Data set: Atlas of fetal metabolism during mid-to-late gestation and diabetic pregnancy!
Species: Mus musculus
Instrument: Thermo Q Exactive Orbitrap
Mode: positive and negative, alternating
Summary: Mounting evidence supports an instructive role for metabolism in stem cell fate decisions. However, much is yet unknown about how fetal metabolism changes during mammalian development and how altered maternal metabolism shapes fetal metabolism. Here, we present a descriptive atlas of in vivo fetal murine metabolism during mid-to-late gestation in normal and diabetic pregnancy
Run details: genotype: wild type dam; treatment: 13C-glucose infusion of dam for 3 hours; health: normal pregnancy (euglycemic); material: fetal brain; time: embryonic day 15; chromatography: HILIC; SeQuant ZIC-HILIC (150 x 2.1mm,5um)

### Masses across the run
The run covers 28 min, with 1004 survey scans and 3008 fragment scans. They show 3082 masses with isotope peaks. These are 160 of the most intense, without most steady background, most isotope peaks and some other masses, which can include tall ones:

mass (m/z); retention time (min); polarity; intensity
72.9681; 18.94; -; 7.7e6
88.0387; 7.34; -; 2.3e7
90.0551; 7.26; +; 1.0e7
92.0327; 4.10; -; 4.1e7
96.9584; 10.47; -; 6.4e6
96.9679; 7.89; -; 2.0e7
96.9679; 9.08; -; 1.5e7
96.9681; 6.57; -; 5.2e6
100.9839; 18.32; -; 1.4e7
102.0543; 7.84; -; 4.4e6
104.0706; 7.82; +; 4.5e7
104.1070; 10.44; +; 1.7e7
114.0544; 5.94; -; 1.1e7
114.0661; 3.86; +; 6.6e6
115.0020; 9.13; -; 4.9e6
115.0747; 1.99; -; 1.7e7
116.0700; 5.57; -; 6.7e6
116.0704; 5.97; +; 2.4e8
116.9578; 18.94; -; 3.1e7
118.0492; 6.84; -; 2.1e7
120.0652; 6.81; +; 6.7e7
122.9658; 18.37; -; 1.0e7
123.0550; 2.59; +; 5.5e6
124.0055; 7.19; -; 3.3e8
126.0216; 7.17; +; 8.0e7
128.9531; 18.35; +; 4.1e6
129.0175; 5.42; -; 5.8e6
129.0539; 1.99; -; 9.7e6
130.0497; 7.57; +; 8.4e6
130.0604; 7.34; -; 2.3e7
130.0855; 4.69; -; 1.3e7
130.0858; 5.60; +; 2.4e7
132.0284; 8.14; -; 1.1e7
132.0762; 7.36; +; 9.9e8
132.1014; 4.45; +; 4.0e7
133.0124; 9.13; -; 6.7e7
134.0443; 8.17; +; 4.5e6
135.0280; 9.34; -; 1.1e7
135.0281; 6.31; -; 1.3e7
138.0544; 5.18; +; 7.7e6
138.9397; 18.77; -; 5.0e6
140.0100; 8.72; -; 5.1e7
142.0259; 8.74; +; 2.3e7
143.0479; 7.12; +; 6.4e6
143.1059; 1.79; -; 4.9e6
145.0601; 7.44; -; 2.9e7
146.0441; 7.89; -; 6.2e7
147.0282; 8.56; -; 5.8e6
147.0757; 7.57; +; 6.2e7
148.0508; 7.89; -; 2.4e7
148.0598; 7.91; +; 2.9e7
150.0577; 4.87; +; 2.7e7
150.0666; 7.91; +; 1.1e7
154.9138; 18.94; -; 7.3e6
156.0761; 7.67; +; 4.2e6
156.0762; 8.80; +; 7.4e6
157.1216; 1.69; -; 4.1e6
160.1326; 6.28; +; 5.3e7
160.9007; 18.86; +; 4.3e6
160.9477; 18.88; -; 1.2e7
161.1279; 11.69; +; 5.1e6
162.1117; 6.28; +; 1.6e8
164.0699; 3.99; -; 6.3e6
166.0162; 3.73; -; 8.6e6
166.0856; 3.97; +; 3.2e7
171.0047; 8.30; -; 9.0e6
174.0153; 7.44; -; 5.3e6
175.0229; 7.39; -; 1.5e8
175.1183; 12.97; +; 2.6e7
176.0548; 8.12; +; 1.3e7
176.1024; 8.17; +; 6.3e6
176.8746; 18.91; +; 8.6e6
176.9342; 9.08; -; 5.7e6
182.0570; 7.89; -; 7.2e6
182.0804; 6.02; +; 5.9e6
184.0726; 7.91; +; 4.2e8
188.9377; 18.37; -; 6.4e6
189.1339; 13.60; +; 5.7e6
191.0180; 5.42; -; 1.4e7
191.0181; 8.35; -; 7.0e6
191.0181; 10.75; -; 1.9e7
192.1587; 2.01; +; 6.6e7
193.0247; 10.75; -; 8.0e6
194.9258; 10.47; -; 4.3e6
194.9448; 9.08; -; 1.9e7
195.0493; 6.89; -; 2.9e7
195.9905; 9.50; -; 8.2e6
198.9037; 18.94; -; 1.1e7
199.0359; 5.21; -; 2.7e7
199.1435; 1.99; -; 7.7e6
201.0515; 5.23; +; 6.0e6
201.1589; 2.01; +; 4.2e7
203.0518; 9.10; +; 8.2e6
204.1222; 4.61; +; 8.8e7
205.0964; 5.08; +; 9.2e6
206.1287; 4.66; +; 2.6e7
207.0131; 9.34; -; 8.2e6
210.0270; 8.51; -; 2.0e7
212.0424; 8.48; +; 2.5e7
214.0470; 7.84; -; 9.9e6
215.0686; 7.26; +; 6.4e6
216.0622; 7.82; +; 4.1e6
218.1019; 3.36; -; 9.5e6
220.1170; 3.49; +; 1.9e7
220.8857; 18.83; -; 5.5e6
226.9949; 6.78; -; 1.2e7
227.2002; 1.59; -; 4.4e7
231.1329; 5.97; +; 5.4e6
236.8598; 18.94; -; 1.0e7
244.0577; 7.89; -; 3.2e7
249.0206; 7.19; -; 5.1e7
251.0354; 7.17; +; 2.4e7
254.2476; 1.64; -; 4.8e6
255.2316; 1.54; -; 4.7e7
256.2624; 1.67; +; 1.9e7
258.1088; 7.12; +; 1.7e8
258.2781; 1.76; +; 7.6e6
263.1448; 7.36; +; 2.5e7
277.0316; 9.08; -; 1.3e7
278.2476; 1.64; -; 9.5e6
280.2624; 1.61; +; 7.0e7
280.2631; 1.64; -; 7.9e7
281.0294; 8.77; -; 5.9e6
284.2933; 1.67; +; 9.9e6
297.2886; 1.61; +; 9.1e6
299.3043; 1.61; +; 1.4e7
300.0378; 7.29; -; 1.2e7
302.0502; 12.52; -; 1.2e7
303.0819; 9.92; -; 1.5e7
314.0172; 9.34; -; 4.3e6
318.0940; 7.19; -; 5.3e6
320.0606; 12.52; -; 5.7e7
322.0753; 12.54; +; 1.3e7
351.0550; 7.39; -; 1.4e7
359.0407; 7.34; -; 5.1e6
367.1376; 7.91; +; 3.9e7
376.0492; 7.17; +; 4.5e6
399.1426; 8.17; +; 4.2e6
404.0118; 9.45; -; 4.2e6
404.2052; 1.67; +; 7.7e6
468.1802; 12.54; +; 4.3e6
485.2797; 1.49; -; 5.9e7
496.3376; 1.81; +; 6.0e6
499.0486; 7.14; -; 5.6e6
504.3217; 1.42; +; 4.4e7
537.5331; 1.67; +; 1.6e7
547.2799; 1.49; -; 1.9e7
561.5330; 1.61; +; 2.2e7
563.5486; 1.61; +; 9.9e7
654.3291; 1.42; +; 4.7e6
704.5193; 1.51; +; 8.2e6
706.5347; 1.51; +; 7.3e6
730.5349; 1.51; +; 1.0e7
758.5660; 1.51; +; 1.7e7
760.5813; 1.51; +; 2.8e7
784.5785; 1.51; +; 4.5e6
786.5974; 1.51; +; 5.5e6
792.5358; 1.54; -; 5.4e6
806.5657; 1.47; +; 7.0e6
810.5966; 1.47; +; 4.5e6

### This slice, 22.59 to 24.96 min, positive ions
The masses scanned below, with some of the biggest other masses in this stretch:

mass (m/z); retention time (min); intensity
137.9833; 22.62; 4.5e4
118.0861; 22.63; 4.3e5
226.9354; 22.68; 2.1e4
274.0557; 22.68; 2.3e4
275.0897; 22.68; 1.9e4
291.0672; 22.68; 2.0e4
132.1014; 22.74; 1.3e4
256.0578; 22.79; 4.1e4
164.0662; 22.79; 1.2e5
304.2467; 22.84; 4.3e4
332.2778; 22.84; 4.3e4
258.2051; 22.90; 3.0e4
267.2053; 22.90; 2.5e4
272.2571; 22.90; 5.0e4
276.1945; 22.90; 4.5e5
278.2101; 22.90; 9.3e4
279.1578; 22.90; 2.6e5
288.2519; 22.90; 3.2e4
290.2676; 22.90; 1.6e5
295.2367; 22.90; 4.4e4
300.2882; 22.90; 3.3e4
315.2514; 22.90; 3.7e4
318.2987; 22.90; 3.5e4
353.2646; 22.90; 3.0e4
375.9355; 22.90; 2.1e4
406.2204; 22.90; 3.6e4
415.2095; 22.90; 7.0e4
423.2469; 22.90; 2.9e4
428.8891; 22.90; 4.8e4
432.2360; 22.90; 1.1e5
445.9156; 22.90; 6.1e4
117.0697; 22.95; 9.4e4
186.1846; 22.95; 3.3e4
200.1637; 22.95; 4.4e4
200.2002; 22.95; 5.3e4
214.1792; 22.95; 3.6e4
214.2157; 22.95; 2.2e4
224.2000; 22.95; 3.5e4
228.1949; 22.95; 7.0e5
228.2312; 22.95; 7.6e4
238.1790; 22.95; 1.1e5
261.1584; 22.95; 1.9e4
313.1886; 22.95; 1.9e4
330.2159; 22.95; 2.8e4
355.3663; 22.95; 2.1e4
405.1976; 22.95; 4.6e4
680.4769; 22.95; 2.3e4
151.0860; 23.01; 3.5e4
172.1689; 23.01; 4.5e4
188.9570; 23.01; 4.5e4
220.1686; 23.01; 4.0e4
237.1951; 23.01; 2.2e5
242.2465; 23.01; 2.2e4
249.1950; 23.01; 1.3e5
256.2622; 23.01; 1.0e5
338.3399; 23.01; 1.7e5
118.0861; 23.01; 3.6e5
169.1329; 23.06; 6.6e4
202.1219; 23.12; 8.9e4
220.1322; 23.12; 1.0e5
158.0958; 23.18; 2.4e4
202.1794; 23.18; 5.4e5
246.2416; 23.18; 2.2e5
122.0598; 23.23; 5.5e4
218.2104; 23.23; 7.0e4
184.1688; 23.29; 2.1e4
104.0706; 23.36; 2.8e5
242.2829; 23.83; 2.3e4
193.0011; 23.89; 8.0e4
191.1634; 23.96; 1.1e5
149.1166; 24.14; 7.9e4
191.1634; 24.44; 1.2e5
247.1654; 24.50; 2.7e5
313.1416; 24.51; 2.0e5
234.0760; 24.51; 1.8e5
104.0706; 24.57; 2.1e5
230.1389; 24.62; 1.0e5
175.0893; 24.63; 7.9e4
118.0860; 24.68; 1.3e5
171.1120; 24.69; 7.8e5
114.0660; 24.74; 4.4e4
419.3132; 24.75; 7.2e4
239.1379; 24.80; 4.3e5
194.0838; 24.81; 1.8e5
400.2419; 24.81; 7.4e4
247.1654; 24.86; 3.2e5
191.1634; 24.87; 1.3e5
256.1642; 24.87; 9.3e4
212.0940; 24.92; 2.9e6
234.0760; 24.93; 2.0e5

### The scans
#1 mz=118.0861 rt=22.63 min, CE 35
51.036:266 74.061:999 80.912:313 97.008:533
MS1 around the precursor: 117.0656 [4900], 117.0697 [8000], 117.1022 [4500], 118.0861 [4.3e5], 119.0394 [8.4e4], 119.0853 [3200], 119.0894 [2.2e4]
The ion is C5H12NO2+. A better scan would help confirm this. Much of the strong signal is not assigned to this ion.

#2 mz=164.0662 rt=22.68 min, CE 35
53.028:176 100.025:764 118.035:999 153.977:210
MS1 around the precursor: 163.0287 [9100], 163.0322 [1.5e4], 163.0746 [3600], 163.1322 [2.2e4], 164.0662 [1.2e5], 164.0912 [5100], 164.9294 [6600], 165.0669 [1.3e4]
Likely magnesium adduct ion: MgC6H10N3O+. A better scan would help confirm this.

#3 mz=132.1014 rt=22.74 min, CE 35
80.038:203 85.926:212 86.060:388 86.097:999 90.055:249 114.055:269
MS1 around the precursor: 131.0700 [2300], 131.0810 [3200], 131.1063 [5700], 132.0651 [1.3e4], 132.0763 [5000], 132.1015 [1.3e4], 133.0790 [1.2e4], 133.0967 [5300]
Ion C6H14NO2+, likely [M+H]+ of C6H13NO2; structure open. Class: Carboxylic acids and derivatives.
Fragment ions:
  86.060 C4H8NO+ (loss of C2H6O)
  86.097 C5H12N+ (loss of CH2O2)
  90.055 C3H8NO2+ (loss of C3H6)
Structure candidates for C6H13NO2 [M+H]+, most likely first:
  Leucine, CC(C)CC(N)C(=O)O (26%)
  Isoleucine, CCC(C)C(N)C(=O)O (6%)
  other (68%)

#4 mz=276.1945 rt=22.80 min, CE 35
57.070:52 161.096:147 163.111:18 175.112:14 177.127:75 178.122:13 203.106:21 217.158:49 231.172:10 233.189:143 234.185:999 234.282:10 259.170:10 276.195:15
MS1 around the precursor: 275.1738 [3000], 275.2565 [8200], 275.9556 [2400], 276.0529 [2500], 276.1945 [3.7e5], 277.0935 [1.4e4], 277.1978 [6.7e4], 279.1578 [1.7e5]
The ion is C17H26NO2+.
Fragment ions:
  57.070 C4H9+
  161.096 C11H13O+ (loss of C6H13NO)
  177.127 C12H17O+ (loss of C5H9NO)
  217.158 C15H21O+ (loss of C2H5NO)
  233.189 C16H25O+ (loss of HNCO)
  234.185 C15H24NO+ (loss of C2H2O)
  276.195 C17H26NO2+ precursor
Structure candidates for C17H25NO2 [M+H]+, most likely first:
  CC(C)(C)c1cc(C2CC(=O)N2)cc(C(C)(C)C)c1O (in silico) (10%)
  3-(3,5-ditert-butyl-2-hydroxyphenyl)prop-2-enamide, CC(C)(C)c1cc(C=CC(N)=O)c(O)c(C(C)(C)C)c1 (3%)
  other (87%)

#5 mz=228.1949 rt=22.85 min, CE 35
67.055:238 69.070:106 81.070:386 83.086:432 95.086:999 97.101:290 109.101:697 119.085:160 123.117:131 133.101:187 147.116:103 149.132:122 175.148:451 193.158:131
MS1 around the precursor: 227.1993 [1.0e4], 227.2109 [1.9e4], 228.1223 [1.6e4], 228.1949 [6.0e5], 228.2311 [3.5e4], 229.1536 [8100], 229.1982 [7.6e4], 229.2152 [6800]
The ion is C13H26NO2+. Class: Fatty Acyls.
Fragment ions:
  67.055 C5H7+ (loss of C8H19NO2)
  69.070 C5H9+ (loss of C8H17NO2)
  81.070 C6H9+ (loss of C7H17NO2)
  83.086 C6H11+ (loss of C7H15NO2)
  95.086 C7H11+ (loss of C6H15NO2)
  97.101 C7H13+ (loss of C6H13NO2)
  109.101 C8H13+ (loss of C5H13NO2)
  119.085 C9H11+
  123.117 C9H15+ (loss of C4H11NO2)
  133.101 C10H13+
  147.116 C11H15+
  149.132 C11H17+
  175.148 C13H19+ (loss of 2 H2O + NH3)
  193.158 C13H21O+ (loss of H2O + NH3)

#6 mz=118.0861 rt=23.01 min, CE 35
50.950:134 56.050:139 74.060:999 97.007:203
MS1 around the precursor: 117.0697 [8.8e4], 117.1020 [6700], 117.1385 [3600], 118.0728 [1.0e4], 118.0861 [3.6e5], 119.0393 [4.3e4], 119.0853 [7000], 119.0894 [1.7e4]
Best ion formula, uncertain: C5H12NO2+.
Fragment ions:
  56.050 C3H6N+ (loss of C2H6O2)
  74.060 C3H8NO+ (loss of C2H4O)

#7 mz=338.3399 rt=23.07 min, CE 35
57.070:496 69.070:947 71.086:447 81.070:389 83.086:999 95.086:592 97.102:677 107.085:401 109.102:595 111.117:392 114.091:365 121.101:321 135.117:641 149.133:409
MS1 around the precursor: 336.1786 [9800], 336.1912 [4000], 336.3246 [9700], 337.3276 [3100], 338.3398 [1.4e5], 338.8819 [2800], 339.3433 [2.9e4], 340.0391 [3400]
[M+H]+ of FA 22:1 amide, C22H43NO; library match, given at the level the spectrum supports. Class: fatty acid amide.
Fragment ions:
  57.070 C4H9+
  69.070 C5H9+
  71.086 C5H11+
  81.070 C6H9+
  83.086 C6H11+
  95.086 C7H11+
  97.102 C7H13+
  107.085 C8H11+
  109.102 C8H13+
  111.117 C8H15+
  114.091 C6H12NO+
  121.101 C9H13+
  135.117 C10H15+
  149.133 C11H17+

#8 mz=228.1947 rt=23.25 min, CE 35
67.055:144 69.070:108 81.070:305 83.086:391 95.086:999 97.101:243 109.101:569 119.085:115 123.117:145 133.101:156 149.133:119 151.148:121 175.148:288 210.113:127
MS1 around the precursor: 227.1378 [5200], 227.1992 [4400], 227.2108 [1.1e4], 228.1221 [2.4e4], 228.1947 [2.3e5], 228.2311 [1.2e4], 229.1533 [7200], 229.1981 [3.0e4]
The ion is C13H26NO2+. Class: Fatty Acyls.
Fragment ions:
  67.055 C5H7+ (loss of C8H19NO2)
  69.070 C5H9+ (loss of C8H17NO2)
  81.070 C6H9+ (loss of C7H17NO2)
  83.086 C6H11+ (loss of C7H15NO2)
  95.086 C7H11+ (loss of C6H15NO2)
  97.101 C7H13+ (loss of C6H13NO2)
  109.101 C8H13+ (loss of C5H13NO2)
  119.085 C9H11+
  123.117 C9H15+ (loss of C4H11NO2)
  133.101 C10H13+
  149.133 C11H17+
  151.148 C11H19+ (loss of C2H7NO2)
  175.148 C13H19+ (loss of 2 H2O + NH3)

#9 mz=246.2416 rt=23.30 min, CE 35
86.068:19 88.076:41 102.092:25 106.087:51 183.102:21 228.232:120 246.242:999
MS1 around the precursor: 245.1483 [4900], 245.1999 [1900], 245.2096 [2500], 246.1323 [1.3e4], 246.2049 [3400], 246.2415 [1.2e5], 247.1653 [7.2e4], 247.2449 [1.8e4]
The ion is C14H32NO2+.
Fragment ions:
  228.232 C14H30NO+ (loss of H2O)
  246.242 C14H32NO2+ precursor

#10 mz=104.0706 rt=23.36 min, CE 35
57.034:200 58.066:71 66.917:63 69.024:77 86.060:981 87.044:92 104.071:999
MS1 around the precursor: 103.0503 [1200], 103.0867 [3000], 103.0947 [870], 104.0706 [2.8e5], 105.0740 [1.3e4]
The ion is C4H10NO2+.
Fragment ions:
  57.034 C3H5O+ (loss of CH5NO)
  58.066 C3H8N+ (loss of CH2O2)
  86.060 C4H8NO+ (loss of H2O)
  87.044 C4H7O2+ (loss of NH3)
  104.071 C4H10NO2+ precursor

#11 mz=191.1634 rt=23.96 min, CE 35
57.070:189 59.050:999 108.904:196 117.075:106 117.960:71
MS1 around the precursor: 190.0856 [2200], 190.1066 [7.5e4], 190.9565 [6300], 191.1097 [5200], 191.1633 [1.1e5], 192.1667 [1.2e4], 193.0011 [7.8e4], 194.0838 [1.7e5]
Ion C10H23O3+, likely [M+H]+ of C10H22O3; structure open. Class: Organooxygen compounds.
Fragment ions:
  57.070 C4H9+ (loss of C6H14O3)
  59.050 C3H7O+ (loss of C7H16O2)
Structure candidates for C10H22O3 [M+H]+, most likely first:
  1-(1-butoxypropan-2-yloxy)propan-2-ol, CCCCOCC(C)OCC(C)O (19%)
  2-(2-butoxypropoxy)propan-1-ol, CCCCOC(C)COC(C)CO (3%)
  other (78%)

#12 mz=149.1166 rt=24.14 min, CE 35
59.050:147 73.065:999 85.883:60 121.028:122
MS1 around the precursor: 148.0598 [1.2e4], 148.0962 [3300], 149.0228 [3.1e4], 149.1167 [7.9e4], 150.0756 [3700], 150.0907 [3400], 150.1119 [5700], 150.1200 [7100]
Ion C7H17O3+, likely [M+H]+ of C7H16O3; structure open. Class: Organooxygen compounds.
Fragment ions:
  59.050 C3H7O+ (loss of C4H10O2)
  73.065 C4H9O+ (loss of C3H8O2)
Structure candidates for C7H16O3 [M+H]+, most likely first:
  1-(1-methoxypropan-2-yloxy)propan-2-ol, COCC(C)OCC(C)O (21%)
  2-(2-methoxypropoxy)propan-1-ol, COC(C)COC(C)CO (3%)
  other (76%)

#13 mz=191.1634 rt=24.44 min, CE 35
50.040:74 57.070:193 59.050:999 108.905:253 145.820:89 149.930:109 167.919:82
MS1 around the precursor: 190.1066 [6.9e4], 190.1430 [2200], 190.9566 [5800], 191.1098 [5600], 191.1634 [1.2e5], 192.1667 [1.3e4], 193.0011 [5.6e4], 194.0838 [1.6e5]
Ion C10H23O3+, likely [M+H]+ of C10H22O3; structure open. Class: Organooxygen compounds.
Fragment ions:
  57.070 C4H9+ (loss of C6H14O3)
  59.050 C3H7O+ (loss of C7H16O2)
Structure candidates for C10H22O3 [M+H]+, most likely first:
  1-(1-butoxypropan-2-yloxy)propan-2-ol, CCCCOCC(C)OCC(C)O (19%)
  2-(2-butoxypropoxy)propan-1-ol, CCCCOC(C)COC(C)CO (3%)
  other (78%)

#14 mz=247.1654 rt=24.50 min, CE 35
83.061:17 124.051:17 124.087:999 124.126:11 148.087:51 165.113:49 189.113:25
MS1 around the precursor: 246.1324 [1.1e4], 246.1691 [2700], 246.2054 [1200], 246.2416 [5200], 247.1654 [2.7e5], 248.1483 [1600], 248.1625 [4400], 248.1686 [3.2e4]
Best ion formula, uncertain: C12H19N6+.
Fragment ions:
  124.087 C6H10N3+ (loss of C6H9N3)
  148.087 C8H10N3+ (loss of C4H9N3)
  165.113 C8H13N4+ (loss of C4H6N2)

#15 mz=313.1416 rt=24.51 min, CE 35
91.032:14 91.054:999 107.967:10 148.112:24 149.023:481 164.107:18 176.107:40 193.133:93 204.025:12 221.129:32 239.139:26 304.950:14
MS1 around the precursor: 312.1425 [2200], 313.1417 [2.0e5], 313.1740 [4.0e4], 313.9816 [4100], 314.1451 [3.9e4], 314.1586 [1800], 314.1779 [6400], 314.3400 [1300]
Likely Benzyl butyl phthalate, CCCCOC(=O)c1ccccc1C(=O)OCc1ccccc1 or a close isomer (C19H20O4, [M+H]+). Class: Benzene and substituted derivatives.
Fragment ions:
  91.054 C7H7+
  149.023 C8H5O3+ (loss of C11H16O)

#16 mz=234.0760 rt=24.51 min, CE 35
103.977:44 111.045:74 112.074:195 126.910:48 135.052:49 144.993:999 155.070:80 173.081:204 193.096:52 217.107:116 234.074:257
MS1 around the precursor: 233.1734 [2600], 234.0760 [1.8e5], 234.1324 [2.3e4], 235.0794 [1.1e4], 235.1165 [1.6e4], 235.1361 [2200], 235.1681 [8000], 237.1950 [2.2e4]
Tentatively C[N+](C)(CCO)CCCS(=O)(=O)[O-] (C7H17NO4S, [M+Na]+). Class: Organic sulfonic acids and derivatives.
Fragment ions:
  111.045 C6H7O2+
  112.074 C4H11NNaO+ (loss of C3H6O3S)
  144.993 C3H6NaO3S+ (loss of C4H11NO)
Structure candidates for C7H17NO4S [M+Na]+, most likely first:
  C[N+](C)(CCO)CCCS(=O)(=O)[O-] (59%)
  other (41%)

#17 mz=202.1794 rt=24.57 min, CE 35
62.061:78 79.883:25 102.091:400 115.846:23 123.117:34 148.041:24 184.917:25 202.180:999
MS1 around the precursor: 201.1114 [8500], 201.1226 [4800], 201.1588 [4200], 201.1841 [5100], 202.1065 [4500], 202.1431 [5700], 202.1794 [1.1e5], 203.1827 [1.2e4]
[M+H]+ of C11H23NO2, probably 4-Hydroxy-1-(2-hydroxyethyl)-2,2,6,6-tetramethylpiperidine, CC1(C)CC(O)CC(C)(C)N1CCO. Class: Piperidines.
Fragment ions:
  62.061 C2H8NO+ (loss of C9H16O)
  102.091 C5H12NO+ (loss of C6H12O)
  123.117 C9H15+
  202.180 C11H24NO2+ precursor
Structure candidates for C11H23NO2 [M+H]+, most likely first:
  4-Hydroxy-1-(2-hydroxyethyl)-2,2,6,6-tetramethylpiperidine, CC1(C)CC(O)CC(C)(C)N1CCO (77%)
  1-(2-hydroxyethyl)-2,2,5,6-tetramethylpiperidin-4-ol, CC1C(O)CC(C)(C)N(CCO)C1C (4%)
  1-(2-hydroxyethyl)-2,2,5,5-tetramethylpiperidin-4-ol, CC1(C)CN(CCO)C(C)(C)CC1O (4%)
  other (15%)

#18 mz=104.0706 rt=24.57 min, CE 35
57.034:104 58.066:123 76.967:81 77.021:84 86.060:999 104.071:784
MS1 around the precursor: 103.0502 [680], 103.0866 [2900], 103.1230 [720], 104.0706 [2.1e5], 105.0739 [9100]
Tentatively 3-aminoisobutanoic acid, CC(CN)C(=O)O (C4H9NO2, [M+H]+).
Fragment ions:
  57.034 C3H5O+ (loss of CH5NO)
  58.066 C3H8N+ (loss of CH2O2)
  86.060 C4H8NO+ (loss of H2O)
  104.071 C4H10NO2+ precursor
Structure candidates for C4H9NO2 [M+H]+, most likely first:
  3-aminoisobutanoic acid, CC(CN)C(=O)O (62%)
  other (38%)

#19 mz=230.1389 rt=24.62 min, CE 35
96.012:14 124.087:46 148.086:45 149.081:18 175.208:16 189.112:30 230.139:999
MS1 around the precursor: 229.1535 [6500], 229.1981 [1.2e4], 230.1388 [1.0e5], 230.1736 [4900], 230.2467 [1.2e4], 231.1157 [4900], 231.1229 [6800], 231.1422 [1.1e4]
The ion is C12H16N5+. Class: Diazines.
Fragment ions:
  124.087 C6H10N3+ (loss of C6H6N2)
  148.086 C8H10N3+ (loss of C4H6N2)
  149.081 C7H9N4+ (loss of C5H7N)
  189.112 C10H13N4+ (loss of C2H3N)
  230.139 C12H16N5+ precursor

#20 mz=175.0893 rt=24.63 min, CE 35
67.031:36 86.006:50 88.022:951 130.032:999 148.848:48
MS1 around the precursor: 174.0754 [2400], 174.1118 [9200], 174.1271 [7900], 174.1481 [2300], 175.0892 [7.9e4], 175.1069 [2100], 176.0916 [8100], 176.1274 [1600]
Tentatively N,N-dimethylmorpholine-4-carbothioamide, CN(C)C(=S)N1CCOCC1 (C7H14N2OS, [M+H]+).
Fragment ions:
  86.006 C3H4NS+ (loss of C4H11NO)
  88.022 C3H6NS+ (loss of C4H9NO)
  130.032 C5H8NOS+ (loss of C2H7N)
Structure candidates for C7H14N2OS [M+H]+, most likely first:
  N,N-dimethylmorpholine-4-carbothioamide, CN(C)C(=S)N1CCOCC1 (59%)
  other (41%)

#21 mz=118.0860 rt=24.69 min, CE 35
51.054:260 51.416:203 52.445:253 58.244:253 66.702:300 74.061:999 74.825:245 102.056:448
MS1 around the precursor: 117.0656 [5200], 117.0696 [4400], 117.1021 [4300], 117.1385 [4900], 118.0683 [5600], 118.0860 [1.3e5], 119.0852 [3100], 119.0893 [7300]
The ion is C5H12NO2+. Much of the strong signal is not assigned to this ion.

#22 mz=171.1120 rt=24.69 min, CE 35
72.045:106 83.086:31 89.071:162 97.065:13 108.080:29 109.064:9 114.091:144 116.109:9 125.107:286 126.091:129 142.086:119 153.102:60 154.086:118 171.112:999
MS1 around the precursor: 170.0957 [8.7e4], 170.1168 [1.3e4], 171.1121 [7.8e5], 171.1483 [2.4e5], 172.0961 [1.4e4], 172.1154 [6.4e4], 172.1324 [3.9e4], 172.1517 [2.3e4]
The ion is C8H15N2O2+.
Fragment ions:
  72.045 C3H6NO+ (loss of C5H9NO)
  83.086 C6H11+ (loss of C2H4N2O2)
  89.071 C3H9N2O+ (loss of C5H6O)
  97.065 C6H9O+ (loss of C2H6N2O)
  108.080 C7H10N+ (loss of CH5NO2)
  114.091 C6H12NO+ (loss of C2H3NO)
  125.107 C7H13N2+ (loss of CH2O2)
  126.091 C7H12NO+ (loss of CH3NO)
  142.086 C7H12NO2+ (loss of CH3N)
  153.102 C8H13N2O+ (loss of H2O)
  154.086 C8H12NO2+ (loss of NH3)
  171.112 C8H15N2O2+ precursor
Structure candidates for C8H14N2O2 [M+H]+, most likely first:
  1,5-diazecane-2,6-dione, O=C1CCCCNC(=O)CCN1 (10%)
  other (90%)

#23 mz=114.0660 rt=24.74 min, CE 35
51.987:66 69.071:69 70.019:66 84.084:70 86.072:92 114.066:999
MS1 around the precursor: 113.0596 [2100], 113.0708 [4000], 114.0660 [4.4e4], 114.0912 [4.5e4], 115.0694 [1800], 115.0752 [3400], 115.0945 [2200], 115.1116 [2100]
Best ion formula, uncertain: C4H8N3O+. The spectrum may be mixed.

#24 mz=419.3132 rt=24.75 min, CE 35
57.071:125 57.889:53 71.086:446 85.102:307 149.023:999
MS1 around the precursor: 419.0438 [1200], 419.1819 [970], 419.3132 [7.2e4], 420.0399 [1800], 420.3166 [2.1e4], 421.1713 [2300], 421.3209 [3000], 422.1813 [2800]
Formula candidates: C26H43O4+, score 0.90. Assuming C26H43O4+: fragments: 149.023 C8H5O3+, 85.102 C6H13+, 71.086 C5H11+, 57.071 C4H9+. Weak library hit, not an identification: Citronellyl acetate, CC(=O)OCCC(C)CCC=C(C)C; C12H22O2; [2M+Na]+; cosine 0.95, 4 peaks.

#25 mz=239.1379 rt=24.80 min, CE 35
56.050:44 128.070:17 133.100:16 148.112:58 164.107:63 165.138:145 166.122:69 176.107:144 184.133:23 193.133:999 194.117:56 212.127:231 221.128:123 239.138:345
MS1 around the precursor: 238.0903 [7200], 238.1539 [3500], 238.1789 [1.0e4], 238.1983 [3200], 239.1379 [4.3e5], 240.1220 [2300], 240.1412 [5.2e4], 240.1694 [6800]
The ion is C12H19N2O3+. Class: Carboxylic acids and derivatives.
Fragment ions:
  56.050 C3H6N+ (loss of C9H13NO3)
  148.112 C10H14N+ (loss of C2H5NO3)
  164.107 C10H14NO+ (loss of C2H5NO2)
  165.138 C10H17N2+ (loss of C2H2O3)
  166.122 C10H16NO+ (loss of C2H3NO2)
  176.107 C11H14NO+ (loss of CH5NO2)
  193.133 C11H17N2O+ (loss of CH2O2)
  194.117 C11H16NO2+ (loss of CH3NO)
  212.127 C11H18NO3+ (loss of HCN)
  221.128 C12H17N2O2+ (loss of H2O)
  239.138 C12H19N2O3+ precursor

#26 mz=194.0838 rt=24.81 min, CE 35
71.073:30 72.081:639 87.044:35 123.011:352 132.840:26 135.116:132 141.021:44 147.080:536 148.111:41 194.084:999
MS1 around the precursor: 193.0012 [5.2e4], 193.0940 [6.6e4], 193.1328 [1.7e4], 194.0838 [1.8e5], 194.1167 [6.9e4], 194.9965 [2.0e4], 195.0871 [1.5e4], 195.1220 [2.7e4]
Ion C7H16NO3S+, likely [M+H-H2O]+ of C7H17NO4S; structure open. A better scan would help confirm this.
Fragment ions:
  72.081 C4H10N+ (loss of C3H6O3S)
  87.044 C4H7O2+ (loss of C3H9NOS)
  123.011 C3H7O3S+ (loss of C4H9N)
  194.084 C7H16NO3S+ precursor
Structure candidates for C7H17NO4S [M+H-H2O]+, most likely first:
  3-[2-hydroxypropyl(methyl)amino]propane-1-sulfonic acid, CC(O)CN(C)CCCS(=O)(=O)O (32%)
  other (68%)

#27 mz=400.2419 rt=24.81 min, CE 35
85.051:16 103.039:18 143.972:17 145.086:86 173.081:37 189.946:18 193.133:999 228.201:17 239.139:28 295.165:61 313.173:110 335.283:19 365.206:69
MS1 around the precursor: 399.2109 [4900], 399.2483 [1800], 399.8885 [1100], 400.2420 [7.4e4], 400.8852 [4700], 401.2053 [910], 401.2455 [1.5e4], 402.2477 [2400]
Formula candidates: C19H34N3O6+, score 0.66. If right, neutral C19H33N3O6, [M+H]+. Assuming C19H34N3O6+: assigned product ions: 365.206 C19H29N2O5+, 295.165 C15H23N2O4+, 193.133 C11H17N2O+, 145.086 C7H13O3+.

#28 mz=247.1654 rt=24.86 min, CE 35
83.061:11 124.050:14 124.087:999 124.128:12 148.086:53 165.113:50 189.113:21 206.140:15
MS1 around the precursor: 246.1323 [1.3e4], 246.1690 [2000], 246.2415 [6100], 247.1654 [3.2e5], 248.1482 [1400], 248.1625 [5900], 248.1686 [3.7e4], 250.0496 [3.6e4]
Best ion formula, uncertain: C12H19N6+.
Fragment ions:
  124.087 C6H10N3+ (loss of C6H9N3)
  148.086 C8H10N3+ (loss of C4H9N3)
  165.113 C8H13N4+ (loss of C4H6N2)

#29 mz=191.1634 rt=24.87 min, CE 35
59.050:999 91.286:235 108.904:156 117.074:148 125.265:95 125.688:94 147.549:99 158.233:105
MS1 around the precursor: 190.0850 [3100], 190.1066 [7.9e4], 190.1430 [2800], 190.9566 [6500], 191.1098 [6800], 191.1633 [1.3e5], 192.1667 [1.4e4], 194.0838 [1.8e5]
Ion C10H23O3+, likely [M+H]+ of C10H22O3; structure open. Class: Organooxygen compounds.
Fragment ions:
  59.050 C3H7O+ (loss of C7H16O2)
Structure candidates for C10H22O3 [M+H]+, most likely first:
  1-(1-butoxypropan-2-yloxy)propan-2-ol, CCCCOCC(C)OCC(C)O (19%)
  2-(2-butoxypropoxy)propan-1-ol, CCCCOC(C)COC(C)CO (3%)
  other (78%)

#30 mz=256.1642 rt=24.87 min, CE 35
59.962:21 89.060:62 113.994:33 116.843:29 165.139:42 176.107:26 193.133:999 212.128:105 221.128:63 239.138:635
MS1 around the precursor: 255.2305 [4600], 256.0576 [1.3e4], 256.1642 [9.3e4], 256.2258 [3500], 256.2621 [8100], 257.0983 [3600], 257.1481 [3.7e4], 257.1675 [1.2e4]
Ion C12H22N3O3+, likely [M+NH4]+ of C12H18N2O3; structure open.
Fragment ions:
  165.139 C10H17N2+ (loss of C2H5NO3)
  193.133 C11H17N2O+ (loss of CH5NO2)
  212.128 C11H18NO3+ (loss of CH4N2)
  221.128 C12H17N2O2+ (loss of H2O + NH3)
  239.138 C12H19N2O3+ (loss of NH3)

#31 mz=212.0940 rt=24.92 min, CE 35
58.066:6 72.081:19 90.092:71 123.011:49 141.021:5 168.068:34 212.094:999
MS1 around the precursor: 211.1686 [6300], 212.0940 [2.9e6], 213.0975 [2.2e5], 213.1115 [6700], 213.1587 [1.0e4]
The ion is C7H18NO4S+. Class: Organic sulfonic acids and derivatives.
Fragment ions:
  58.066 C3H8N+ (loss of C4H10O4S)
  72.081 C4H10N+ (loss of C3H8O4S)
  90.092 C4H12NO+ (loss of C3H6O3S)
  123.011 C3H7O3S+ (loss of C4H11NO)
  141.021 C3H9O4S+ (loss of C4H9N)
  168.068 C5H14NO3S+ (loss of C2H4O)
  212.094 C7H18NO4S+ precursor

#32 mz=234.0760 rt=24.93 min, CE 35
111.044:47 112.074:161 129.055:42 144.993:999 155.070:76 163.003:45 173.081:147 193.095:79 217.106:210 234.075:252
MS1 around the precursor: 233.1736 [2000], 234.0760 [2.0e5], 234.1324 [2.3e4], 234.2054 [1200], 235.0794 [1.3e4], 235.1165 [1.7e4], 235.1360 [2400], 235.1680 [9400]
Tentatively C[N+](C)(CCO)CCCS(=O)(=O)[O-] (C7H17NO4S, [M+Na]+). Class: Organic sulfonic acids and derivatives.
Fragment ions:
  111.044 C6H7O2+
  112.074 C4H11NNaO+ (loss of C3H6O3S)
  129.055 C6H9O3+
  144.993 C3H6NaO3S+ (loss of C4H11NO)
  163.003 C3H8NaO4S+ (loss of C4H9N)
  234.075 C7H17NNaO4S+ precursor
Structure candidates for C7H17NO4S [M+Na]+, most likely first:
  C[N+](C)(CCO)CCCS(=O)(=O)[O-] (59%)
  other (41%)

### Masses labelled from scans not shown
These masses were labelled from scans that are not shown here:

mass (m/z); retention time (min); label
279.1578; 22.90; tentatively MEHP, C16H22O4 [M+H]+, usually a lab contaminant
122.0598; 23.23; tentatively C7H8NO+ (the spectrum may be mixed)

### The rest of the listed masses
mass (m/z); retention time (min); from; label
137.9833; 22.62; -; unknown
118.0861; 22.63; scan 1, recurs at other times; probably C5H12NO2+ (the spectrum may be mixed) (perhaps background, or a peak's tail)
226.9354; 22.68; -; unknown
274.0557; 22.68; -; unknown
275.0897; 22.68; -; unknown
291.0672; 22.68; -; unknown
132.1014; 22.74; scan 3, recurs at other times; probably C6H13NO2 [M+H]+ (perhaps background, or a peak's tail)
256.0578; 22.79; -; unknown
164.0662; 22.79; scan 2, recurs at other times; probably a magnesium adduct ion (perhaps background, or a peak's tail)
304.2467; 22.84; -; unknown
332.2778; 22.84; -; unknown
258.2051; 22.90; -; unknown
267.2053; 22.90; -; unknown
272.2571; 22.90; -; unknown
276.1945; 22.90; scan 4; C17H26NO2+
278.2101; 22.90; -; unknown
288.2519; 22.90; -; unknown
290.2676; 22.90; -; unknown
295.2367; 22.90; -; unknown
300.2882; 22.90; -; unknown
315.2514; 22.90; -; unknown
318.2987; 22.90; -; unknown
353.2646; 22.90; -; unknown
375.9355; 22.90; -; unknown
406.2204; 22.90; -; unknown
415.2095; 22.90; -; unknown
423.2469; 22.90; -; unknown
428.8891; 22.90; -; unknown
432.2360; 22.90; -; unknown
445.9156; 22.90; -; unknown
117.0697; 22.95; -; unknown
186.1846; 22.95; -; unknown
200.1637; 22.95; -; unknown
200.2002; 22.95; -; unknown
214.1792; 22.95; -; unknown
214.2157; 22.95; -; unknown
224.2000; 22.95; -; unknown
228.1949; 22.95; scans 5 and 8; C13H26NO2+
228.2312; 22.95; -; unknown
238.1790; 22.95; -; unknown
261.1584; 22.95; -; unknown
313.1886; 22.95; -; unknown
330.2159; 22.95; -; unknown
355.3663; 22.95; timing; probably [M+NH4]+ of the molecule that gives 338.3399 (putatively FA 22:1 amide), usually a lab contaminant
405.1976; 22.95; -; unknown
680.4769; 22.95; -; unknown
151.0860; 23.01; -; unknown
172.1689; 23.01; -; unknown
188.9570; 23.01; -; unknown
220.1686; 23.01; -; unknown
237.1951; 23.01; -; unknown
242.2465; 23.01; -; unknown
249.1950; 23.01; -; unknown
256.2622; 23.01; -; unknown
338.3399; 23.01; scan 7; putatively FA 22:1 amide, C22H43NO [M+H]+, usually a lab contaminant
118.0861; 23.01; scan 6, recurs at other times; tentatively C5H12NO2+ (perhaps background, or a peak's tail)
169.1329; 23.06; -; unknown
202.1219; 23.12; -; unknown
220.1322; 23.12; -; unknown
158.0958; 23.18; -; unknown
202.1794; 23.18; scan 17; likely 4-Hydroxy-1-(2-hydroxyethyl)-2,2,6,6-tetramethylpiperidine, C11H23NO2 [M+H]+, usually a lab contaminant
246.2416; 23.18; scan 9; C14H32NO2+
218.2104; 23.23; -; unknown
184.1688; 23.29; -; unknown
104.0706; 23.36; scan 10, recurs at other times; C4H10NO2+ (perhaps background, or a peak's tail)
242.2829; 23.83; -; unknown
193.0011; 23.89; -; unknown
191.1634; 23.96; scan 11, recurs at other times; probably C10H22O3 [M+H]+ (perhaps background, or a peak's tail)
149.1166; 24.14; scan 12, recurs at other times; probably C7H16O3 [M+H]+ (perhaps background, or a peak's tail)
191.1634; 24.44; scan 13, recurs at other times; probably C10H22O3 [M+H]+ (perhaps background, or a peak's tail)
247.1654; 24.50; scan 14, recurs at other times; tentatively C12H19N6+ (perhaps background, or a peak's tail)
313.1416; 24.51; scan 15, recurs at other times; likely Benzyl butyl phthalate or an isomer, C19H20O4 [M+H]+, usually a lab contaminant (perhaps background, or a peak's tail)
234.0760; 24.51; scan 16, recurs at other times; tentatively C[N+](C)(CCO)CCCS(=O)(=O)[O-], C7H17NO4S [M+Na]+, usually a lab contaminant (perhaps background, or a peak's tail)
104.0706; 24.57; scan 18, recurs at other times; tentatively 3-aminoisobutanoic acid, C4H9NO2 [M+H]+ (perhaps background, or a peak's tail)
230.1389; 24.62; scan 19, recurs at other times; C12H16N5+ (perhaps background, or a peak's tail)
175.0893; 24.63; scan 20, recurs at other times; tentatively N,N-dimethylmorpholine-4-carbothioamide, C7H14N2OS [M+H]+ (perhaps background, or a peak's tail)
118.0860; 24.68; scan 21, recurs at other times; probably C5H12NO2+ (the spectrum may be mixed) (perhaps background, or a peak's tail)
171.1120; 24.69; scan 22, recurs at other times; C8H15N2O2+ (perhaps background, or a peak's tail)
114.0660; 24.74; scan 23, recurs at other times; tentatively C4H8N3O+ (the spectrum may be mixed) (perhaps background, or a peak's tail)
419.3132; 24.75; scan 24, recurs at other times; unknown (perhaps background, or a peak's tail)
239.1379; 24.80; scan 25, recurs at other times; C12H19N2O3+ (perhaps background, or a peak's tail)
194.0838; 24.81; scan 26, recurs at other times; probably C7H17NO4S [M+H-H2O]+ (perhaps background, or a peak's tail)
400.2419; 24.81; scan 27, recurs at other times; unknown (perhaps background, or a peak's tail)
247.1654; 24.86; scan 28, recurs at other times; tentatively C12H19N6+ (perhaps background, or a peak's tail)
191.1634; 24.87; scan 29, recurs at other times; probably C10H22O3 [M+H]+ (perhaps background, or a peak's tail)
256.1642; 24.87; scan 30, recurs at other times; probably C12H18N2O3 [M+NH4]+ (perhaps background, or a peak's tail)
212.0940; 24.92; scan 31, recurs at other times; C7H18NO4S+ (perhaps background, or a peak's tail)
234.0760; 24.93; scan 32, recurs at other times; tentatively C[N+](C)(CCO)CCCS(=O)(=O)[O-], C7H17NO4S [M+Na]+, usually a lab contaminant (perhaps background, or a peak's tail)

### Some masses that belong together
- At 23.01 min, 2 masses probably come from one molecule, putatively FA 22:1 amide (C22H43NO), usually a lab contaminant: 338.3399 [M+H]+ and 355.3663 [M+NH4]+.